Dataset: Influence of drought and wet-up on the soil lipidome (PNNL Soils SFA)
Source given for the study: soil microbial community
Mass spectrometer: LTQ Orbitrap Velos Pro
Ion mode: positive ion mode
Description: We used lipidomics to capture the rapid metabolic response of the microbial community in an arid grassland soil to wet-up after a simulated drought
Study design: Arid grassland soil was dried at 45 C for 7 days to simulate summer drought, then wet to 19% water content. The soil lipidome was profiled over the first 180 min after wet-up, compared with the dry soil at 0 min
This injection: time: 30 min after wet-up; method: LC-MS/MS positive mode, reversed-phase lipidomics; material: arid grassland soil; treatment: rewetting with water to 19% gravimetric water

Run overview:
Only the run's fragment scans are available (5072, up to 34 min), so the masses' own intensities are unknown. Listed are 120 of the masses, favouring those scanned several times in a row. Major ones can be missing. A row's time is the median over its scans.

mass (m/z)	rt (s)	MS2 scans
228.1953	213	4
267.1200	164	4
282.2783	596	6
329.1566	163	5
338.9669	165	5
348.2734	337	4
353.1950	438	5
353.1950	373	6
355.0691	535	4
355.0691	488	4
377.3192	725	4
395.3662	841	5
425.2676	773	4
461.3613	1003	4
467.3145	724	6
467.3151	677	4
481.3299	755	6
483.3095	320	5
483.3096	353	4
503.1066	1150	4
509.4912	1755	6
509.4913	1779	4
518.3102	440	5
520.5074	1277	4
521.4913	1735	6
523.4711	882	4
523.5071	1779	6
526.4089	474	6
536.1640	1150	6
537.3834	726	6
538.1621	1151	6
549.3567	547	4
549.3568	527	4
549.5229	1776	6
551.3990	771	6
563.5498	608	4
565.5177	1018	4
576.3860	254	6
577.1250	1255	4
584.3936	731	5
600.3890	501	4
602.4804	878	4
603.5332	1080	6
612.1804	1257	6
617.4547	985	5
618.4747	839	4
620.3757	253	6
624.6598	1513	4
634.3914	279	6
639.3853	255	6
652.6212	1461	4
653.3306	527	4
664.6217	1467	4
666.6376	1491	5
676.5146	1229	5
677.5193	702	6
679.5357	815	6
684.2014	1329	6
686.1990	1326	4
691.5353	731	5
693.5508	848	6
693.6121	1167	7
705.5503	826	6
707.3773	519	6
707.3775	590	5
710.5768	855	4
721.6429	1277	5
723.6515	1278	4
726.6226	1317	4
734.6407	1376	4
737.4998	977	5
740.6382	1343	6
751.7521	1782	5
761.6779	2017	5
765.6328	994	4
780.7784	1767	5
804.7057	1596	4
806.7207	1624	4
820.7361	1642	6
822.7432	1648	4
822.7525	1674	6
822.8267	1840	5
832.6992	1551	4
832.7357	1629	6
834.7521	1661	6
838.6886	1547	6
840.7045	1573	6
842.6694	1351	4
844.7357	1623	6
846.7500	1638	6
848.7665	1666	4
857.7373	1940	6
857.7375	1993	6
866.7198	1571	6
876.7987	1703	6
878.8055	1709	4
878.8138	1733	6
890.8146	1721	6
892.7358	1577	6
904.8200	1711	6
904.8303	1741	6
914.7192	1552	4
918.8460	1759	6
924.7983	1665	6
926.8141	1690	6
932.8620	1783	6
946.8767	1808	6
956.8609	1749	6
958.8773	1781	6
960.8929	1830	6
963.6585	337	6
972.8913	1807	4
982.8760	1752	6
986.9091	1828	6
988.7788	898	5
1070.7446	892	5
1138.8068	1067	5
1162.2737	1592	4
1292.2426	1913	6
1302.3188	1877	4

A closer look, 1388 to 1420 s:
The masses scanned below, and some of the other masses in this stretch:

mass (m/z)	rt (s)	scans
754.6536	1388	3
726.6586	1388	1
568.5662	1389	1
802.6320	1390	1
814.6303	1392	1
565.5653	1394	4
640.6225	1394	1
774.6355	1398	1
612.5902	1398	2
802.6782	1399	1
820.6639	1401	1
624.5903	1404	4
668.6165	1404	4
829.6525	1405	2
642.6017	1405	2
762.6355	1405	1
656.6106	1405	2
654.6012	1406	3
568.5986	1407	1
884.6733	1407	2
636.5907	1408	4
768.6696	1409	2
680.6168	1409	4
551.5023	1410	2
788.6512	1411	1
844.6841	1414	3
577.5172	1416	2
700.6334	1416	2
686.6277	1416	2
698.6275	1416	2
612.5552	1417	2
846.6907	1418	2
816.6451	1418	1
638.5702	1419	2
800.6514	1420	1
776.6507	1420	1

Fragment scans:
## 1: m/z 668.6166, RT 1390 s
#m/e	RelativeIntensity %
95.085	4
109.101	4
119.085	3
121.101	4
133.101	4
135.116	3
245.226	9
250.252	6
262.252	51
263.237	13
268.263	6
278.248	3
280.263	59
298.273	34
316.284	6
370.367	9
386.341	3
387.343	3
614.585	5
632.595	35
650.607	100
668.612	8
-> C41H82NO5+; most likely C41H81NO5 as [M+H]+. No structure assigned.
Annotated peaks: 668.612 C41H82NO5+ (precursor); 650.607 C41H80NO4+ loss of H2O; 632.595 C41H78NO3+ loss of 2 H2O; 614.585 C41H76NO2+ loss of 3 H2O; 370.367 C23H48NO2+; 316.284 C18H38NO3+; 298.273 C18H36NO2+; 280.263 C18H34NO+; 268.263 C17H34NO+; 263.237 C18H31O+; 262.252 C18H32N+; 250.252 C17H32N+; 245.226 C18H29+; 133.101 C10H13+

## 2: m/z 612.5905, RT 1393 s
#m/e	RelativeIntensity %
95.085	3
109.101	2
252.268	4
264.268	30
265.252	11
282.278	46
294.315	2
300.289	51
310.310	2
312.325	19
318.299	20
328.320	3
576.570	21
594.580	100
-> C38H78NO4+; most likely C38H77NO4 as [M+H]+. No structure assigned.
Annotated peaks: 594.580 C38H76NO3+ loss of H2O; 576.570 C38H74NO2+ loss of 2 H2O; 318.299 C18H40NO3+; 312.325 C20H42NO+; 300.289 C18H38NO2+; 282.278 C18H36NO+; 265.252 C18H33O+; 264.268 C18H34N+

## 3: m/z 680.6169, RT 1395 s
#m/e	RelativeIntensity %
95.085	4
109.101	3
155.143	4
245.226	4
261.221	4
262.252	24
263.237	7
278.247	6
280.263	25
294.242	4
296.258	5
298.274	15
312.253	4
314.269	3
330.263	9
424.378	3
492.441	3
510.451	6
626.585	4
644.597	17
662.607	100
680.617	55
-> Ion formula C42H82NO5+; adduct and structure open. Class: Sphingolipids.
Annotated peaks: 680.617 C42H82NO5+ (precursor); 662.607 C42H80NO4+ loss of H2O; 644.597 C42H78NO3+ loss of 2 H2O; 510.451 C31H60NO4+ loss of C11H22O; 330.263 C18H36NO4+; 298.274 C18H36NO2+; 296.258 C18H34NO2+; 280.263 C18H34NO+; 278.247 C18H32NO+; 263.237 C18H31O+; 262.252 C18H32N+; 245.226 C18H29+; 95.085 C7H11+

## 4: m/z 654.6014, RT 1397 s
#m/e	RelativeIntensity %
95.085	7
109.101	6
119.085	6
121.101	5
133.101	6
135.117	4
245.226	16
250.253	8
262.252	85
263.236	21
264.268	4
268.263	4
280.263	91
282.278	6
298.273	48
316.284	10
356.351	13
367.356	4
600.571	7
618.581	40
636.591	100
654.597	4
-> C40H80NO5+; most likely C40H79NO5 as [M+H]+. No structure assigned.
Annotated peaks: 654.597 C40H80NO5+ (precursor); 636.591 C40H78NO4+ loss of H2O; 618.581 C40H76NO3+ loss of 2 H2O; 600.571 C40H74NO2+ loss of 3 H2O; 367.356 C24H47O2+; 356.351 C22H46NO2+; 316.284 C18H38NO3+; 298.273 C18H36NO2+; 282.278 C18H36NO+; 280.263 C18H34NO+; 268.263 C17H34NO+; 264.268 C18H34N+; 263.236 C18H31O+; 262.252 C18H32N+; 250.253 C17H32N+; 245.226 C18H29+; 135.117 C10H15+; 133.101 C10H13+; 121.101 C9H13+; 119.085 C9H11+; 109.101 C8H13+; 95.085 C7H11+

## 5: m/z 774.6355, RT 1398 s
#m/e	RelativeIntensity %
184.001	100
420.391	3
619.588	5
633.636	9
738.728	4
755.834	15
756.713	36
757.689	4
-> Tentative composition C44H89NO7P+. This scan alone may not settle the call.

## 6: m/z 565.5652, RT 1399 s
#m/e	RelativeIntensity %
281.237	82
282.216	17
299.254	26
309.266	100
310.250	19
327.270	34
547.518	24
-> Tentative composition C36H73N2O2+. This scan alone may not settle the call.

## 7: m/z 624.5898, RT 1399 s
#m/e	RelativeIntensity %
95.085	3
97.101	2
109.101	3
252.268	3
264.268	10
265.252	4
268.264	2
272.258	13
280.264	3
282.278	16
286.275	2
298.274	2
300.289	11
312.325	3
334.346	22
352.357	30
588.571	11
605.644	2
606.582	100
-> Ion formula C39H78NO4+; adduct and structure open.
Annotated peaks: 606.582 C39H76NO3+ loss of H2O; 588.571 C39H74NO2+ loss of 2 H2O; 352.357 C23H46NO+; 334.346 C23H44N+; 300.289 C18H38NO2+; 282.278 C18H36NO+; 272.258 C16H34NO2+; 265.252 C18H33O+; 264.268 C18H34N+

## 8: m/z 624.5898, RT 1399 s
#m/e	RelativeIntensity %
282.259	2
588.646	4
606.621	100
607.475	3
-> Ion formula C39H78NO4+; adduct and structure open. This scan alone may not settle the call. Much of the strong signal is not assigned to this ion.

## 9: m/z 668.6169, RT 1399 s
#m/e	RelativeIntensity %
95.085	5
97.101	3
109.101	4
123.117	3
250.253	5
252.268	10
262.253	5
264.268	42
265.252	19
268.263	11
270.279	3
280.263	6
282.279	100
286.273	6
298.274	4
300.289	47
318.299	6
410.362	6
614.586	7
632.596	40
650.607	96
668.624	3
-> [M+H]+ of Cer 41:1;O4, C41H81NO5.
Annotated peaks: 668.624 C41H82NO5+ (precursor); 650.607 C41H80NO4+ loss of H2O; 632.596 C41H78NO3+ loss of 2 H2O; 614.586 C41H76NO2+ loss of 3 H2O; 410.362 C25H48NO3+; 318.299 C18H40NO3+; 300.289 C18H38NO2+; 286.273 C17H36NO2+; 282.279 C18H36NO+; 280.263 C18H34NO+; 268.263 C17H34NO+; 265.252 C18H33O+; 264.268 C18H34N+; 262.253 C18H32N+; 252.268 C17H34N+; 250.253 C17H32N+; 109.101 C8H13+; 95.085 C7H11+

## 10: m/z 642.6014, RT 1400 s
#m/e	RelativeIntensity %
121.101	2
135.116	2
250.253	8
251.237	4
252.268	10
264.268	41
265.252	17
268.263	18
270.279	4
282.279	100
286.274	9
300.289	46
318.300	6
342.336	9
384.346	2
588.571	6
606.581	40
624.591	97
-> [M+H]+ of Cer 39:0;O4, C39H79NO5.
Annotated peaks: 624.591 C39H78NO4+ loss of H2O; 606.581 C39H76NO3+ loss of 2 H2O; 588.571 C39H74NO2+ loss of 3 H2O; 342.336 C21H44NO2+; 318.300 C18H40NO3+; 300.289 C18H38NO2+; 286.274 C17H36NO2+; 282.279 C18H36NO+; 268.263 C17H34NO+; 265.252 C18H33O+; 264.268 C18H34N+; 252.268 C17H34N+; 250.253 C17H32N+

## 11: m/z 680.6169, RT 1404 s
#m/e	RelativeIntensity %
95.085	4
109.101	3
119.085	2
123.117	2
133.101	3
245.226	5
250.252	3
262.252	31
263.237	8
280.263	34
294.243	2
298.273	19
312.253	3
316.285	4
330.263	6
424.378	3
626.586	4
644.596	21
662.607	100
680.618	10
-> C42H82NO5+; most likely C42H81NO5 as [M+H]+. No structure assigned.
Annotated peaks: 680.618 C42H82NO5+ (precursor); 662.607 C42H80NO4+ loss of H2O; 644.596 C42H78NO3+ loss of 2 H2O; 330.263 C18H36NO4+; 298.273 C18H36NO2+; 280.263 C18H34NO+; 263.237 C18H31O+; 262.252 C18H32N+; 245.226 C18H29+; 95.085 C7H11+

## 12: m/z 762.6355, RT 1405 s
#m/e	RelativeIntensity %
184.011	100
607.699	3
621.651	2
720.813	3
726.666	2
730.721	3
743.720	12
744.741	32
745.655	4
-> Tentative composition C43H89NO7P+. This scan alone may not settle the call.

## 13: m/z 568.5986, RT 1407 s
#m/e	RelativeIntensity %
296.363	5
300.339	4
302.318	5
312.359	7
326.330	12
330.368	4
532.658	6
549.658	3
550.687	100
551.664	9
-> Reads as inorganic or metal-containing ion. This scan alone may not settle the call.

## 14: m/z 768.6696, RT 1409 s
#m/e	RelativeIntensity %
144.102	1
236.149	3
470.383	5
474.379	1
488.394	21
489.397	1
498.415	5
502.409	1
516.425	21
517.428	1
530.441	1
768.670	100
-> Fragments are those of a DGTS or DGTA betaine lipid. Mass fits DGTS 36:0, C46H89NO7, as [M+H]+. Sum composition; the individual chains are not resolved.
Annotated peaks: 768.670 C46H90NO7+ (precursor); 530.441 C30H60NO6+; 516.425 C29H58NO6+; 498.415 C29H56NO5+; 488.394 C27H54NO6+; 470.383 C27H52NO5+; 236.149 C10H22NO5+

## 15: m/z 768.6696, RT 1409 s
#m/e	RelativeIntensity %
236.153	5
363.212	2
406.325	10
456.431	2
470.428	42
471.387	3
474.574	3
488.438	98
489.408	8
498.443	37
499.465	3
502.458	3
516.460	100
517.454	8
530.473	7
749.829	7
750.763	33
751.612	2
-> Ion formula C46H90NO7+; adduct and structure open. This scan alone may not settle the call.

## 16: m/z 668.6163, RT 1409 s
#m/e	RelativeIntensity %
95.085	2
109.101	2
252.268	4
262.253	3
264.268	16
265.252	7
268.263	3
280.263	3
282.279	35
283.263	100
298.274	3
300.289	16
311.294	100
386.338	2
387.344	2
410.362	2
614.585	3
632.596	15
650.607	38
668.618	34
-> Ion formula C41H82NO5+; adduct and structure open. Class: Sphingolipids.
Annotated peaks: 668.618 C41H82NO5+ (precursor); 650.607 C41H80NO4+ loss of H2O; 632.596 C41H78NO3+ loss of 2 H2O; 311.294 C20H39O2+; 300.289 C18H38NO2+; 283.263 C18H35O2+; 282.279 C18H36NO+; 265.252 C18H33O+; 264.268 C18H34N+

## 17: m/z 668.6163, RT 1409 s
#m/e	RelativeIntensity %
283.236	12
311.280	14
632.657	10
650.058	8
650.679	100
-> Tentative composition C41H82NO5+. Much of the strong signal is not assigned to this ion.

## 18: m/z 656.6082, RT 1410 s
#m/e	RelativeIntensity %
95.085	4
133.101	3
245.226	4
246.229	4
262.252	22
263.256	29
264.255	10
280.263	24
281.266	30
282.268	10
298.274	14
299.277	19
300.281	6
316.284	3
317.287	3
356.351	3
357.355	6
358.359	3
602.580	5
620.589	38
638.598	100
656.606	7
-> Tentative composition C40H80NO5+. What was isolated is the M+2 isotope of that ion.

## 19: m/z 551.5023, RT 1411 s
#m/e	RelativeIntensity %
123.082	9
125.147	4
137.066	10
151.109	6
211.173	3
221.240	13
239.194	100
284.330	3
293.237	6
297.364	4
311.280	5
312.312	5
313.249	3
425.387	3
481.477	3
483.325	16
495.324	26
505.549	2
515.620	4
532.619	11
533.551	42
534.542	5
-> Ion formula C35H67O4+; adduct and structure open. This scan alone may not settle the call.

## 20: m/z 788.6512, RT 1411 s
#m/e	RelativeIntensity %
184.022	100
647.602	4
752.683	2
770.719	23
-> Tentative composition C45H91NO7P+. This scan alone may not settle the call. Much of the strong signal is not assigned to this ion.

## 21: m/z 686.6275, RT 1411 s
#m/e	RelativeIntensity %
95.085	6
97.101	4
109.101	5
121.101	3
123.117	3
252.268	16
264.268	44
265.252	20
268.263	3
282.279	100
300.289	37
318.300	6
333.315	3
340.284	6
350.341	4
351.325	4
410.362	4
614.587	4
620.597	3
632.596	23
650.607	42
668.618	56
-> A weak lead: Cer 41:0;O5, C41H83NO6, [M+H]+.
Annotated peaks: 668.618 C41H82NO5+ loss of H2O; 650.607 C41H80NO4+ loss of 2 H2O; 632.596 C41H78NO3+ loss of 3 H2O; 614.587 C41H76NO2+; 350.341 C23H44NO+; 340.284 C20H38NO3+; 318.300 C18H40NO3+; 300.289 C18H38NO2+; 282.279 C18H36NO+; 265.252 C18H33O+; 264.268 C18H34N+; 252.268 C17H34N+; 109.101 C8H13+; 95.085 C7H11+

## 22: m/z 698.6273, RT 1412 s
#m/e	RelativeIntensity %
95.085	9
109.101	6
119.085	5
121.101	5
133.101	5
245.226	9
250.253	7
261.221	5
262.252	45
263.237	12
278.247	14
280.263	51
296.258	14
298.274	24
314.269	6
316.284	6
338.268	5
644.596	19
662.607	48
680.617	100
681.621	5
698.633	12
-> C42H84NO6+; most likely C42H83NO6 as [M+H]+. No structure assigned. Class: Sphingolipids.
Annotated peaks: 698.633 C42H84NO6+ (precursor); 680.617 C42H82NO5+ loss of H2O; 662.607 C42H80NO4+ loss of 2 H2O; 644.596 C42H78NO3+ loss of 3 H2O; 338.268 C20H36NO3+; 316.284 C18H38NO3+; 314.269 C18H36NO3+; 298.274 C18H36NO2+; 296.258 C18H34NO2+; 280.263 C18H34NO+; 278.247 C18H32NO+; 263.237 C18H31O+; 262.252 C18H32N+; 261.221 C18H29O+; 250.253 C17H32N+; 245.226 C18H29+; 133.101 C10H13+; 121.101 C9H13+; 119.085 C9H11+; 109.101 C8H13+; 95.085 C7H11+

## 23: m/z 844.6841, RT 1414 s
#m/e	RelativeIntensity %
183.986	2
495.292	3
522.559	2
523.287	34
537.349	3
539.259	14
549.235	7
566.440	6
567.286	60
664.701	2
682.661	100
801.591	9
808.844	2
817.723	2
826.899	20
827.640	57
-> Ion formula C48H94NO10+; adduct and structure open. This scan alone may not settle the call. Much of the strong signal is not assigned to this ion.

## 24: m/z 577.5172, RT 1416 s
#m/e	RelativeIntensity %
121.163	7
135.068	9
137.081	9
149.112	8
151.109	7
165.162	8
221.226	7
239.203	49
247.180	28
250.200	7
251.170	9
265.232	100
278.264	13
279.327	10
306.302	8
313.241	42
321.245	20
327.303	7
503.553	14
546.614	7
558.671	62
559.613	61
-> Ion formula C37H69O4+; adduct and structure open. This scan alone may not settle the call.

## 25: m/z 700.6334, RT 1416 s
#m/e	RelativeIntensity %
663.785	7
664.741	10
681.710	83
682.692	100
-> Ion formula C42H84NO6+; adduct and structure open. What was isolated is the M+2 isotope of that ion.

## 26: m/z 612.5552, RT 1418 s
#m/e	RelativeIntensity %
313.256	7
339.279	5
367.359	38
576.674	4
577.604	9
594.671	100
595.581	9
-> Reads as inorganic or metal-containing ion. This scan alone may not settle the call.

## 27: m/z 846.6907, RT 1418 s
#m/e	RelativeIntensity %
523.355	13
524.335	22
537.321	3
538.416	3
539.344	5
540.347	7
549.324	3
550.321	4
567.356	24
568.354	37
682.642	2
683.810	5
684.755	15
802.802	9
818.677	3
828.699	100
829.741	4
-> Tentative composition C48H97NO8P+. This scan alone may not settle the call. Much of the strong signal is not assigned to this ion.

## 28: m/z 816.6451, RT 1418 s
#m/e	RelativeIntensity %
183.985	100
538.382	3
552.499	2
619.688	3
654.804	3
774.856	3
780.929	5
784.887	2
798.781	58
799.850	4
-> Tentative composition C46H91NO8P+. Much of the strong signal is not assigned to this ion.

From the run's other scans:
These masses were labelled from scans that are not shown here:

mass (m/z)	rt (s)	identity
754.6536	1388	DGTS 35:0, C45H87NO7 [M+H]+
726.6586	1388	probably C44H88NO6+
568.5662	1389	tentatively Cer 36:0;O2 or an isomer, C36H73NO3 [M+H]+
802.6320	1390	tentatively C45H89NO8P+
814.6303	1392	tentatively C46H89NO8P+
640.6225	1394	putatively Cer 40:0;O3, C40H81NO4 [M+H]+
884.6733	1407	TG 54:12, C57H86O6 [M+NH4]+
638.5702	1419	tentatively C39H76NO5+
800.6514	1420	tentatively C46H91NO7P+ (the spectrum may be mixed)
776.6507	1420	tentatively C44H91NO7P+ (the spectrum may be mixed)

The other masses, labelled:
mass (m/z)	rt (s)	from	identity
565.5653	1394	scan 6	tentatively C36H73N2O2+
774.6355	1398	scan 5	tentatively C44H89NO7P+
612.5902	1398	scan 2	probably C38H77NO4 [M+H]+
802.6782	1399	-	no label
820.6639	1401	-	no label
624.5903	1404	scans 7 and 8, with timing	probably [M+H-H2O]+ of the molecule that gives 642.6017 (Cer 39:0;O4)
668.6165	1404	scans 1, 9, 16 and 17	Cer 41:1;O4, C41H81NO5 [M+H]+
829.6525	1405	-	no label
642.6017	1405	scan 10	Cer 39:0;O4, C39H79NO5 [M+H]+
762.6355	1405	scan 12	tentatively C43H89NO7P+
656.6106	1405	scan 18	perhaps an isotope peak of C40H80NO5+
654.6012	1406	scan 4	probably C40H79NO5 [M+H]+
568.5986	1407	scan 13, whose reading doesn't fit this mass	no label
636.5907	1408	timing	probably [M+H-H2O]+ of the molecule that gives 654.6012 (C40H79NO5)
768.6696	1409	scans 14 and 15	DGTS 36:0, C46H89NO7 [M+H]+
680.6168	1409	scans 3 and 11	probably C42H81NO5 [M+H]+
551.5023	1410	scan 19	probably C35H67O4+
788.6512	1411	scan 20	tentatively C45H91NO7P+ (the spectrum may be mixed)
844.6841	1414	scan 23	probably C48H94NO10+ (the spectrum may be mixed)
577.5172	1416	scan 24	probably C37H69O4+
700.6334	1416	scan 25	perhaps an isotope peak of C42H84NO6+
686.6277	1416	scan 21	tentatively Cer 41:0;O5, C41H83NO6 [M+H]+
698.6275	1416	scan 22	probably C42H83NO6 [M+H]+
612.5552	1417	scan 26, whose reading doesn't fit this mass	no label
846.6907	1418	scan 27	tentatively C48H97NO8P+ (the spectrum may be mixed)
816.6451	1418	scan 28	tentatively C46H91NO8P+ (the spectrum may be mixed)

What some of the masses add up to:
- At 1405 s, 2 masses probably come from one molecule, Cer 39:0;O4 (C39H79NO5): 642.6017 [M+H]+ and 624.5903 [M+H-H2O]+.
- At 1406 s, 2 masses probably come from one molecule, C40H79NO5: 654.6012 [M+H]+ and 636.5907 [M+H-H2O]+.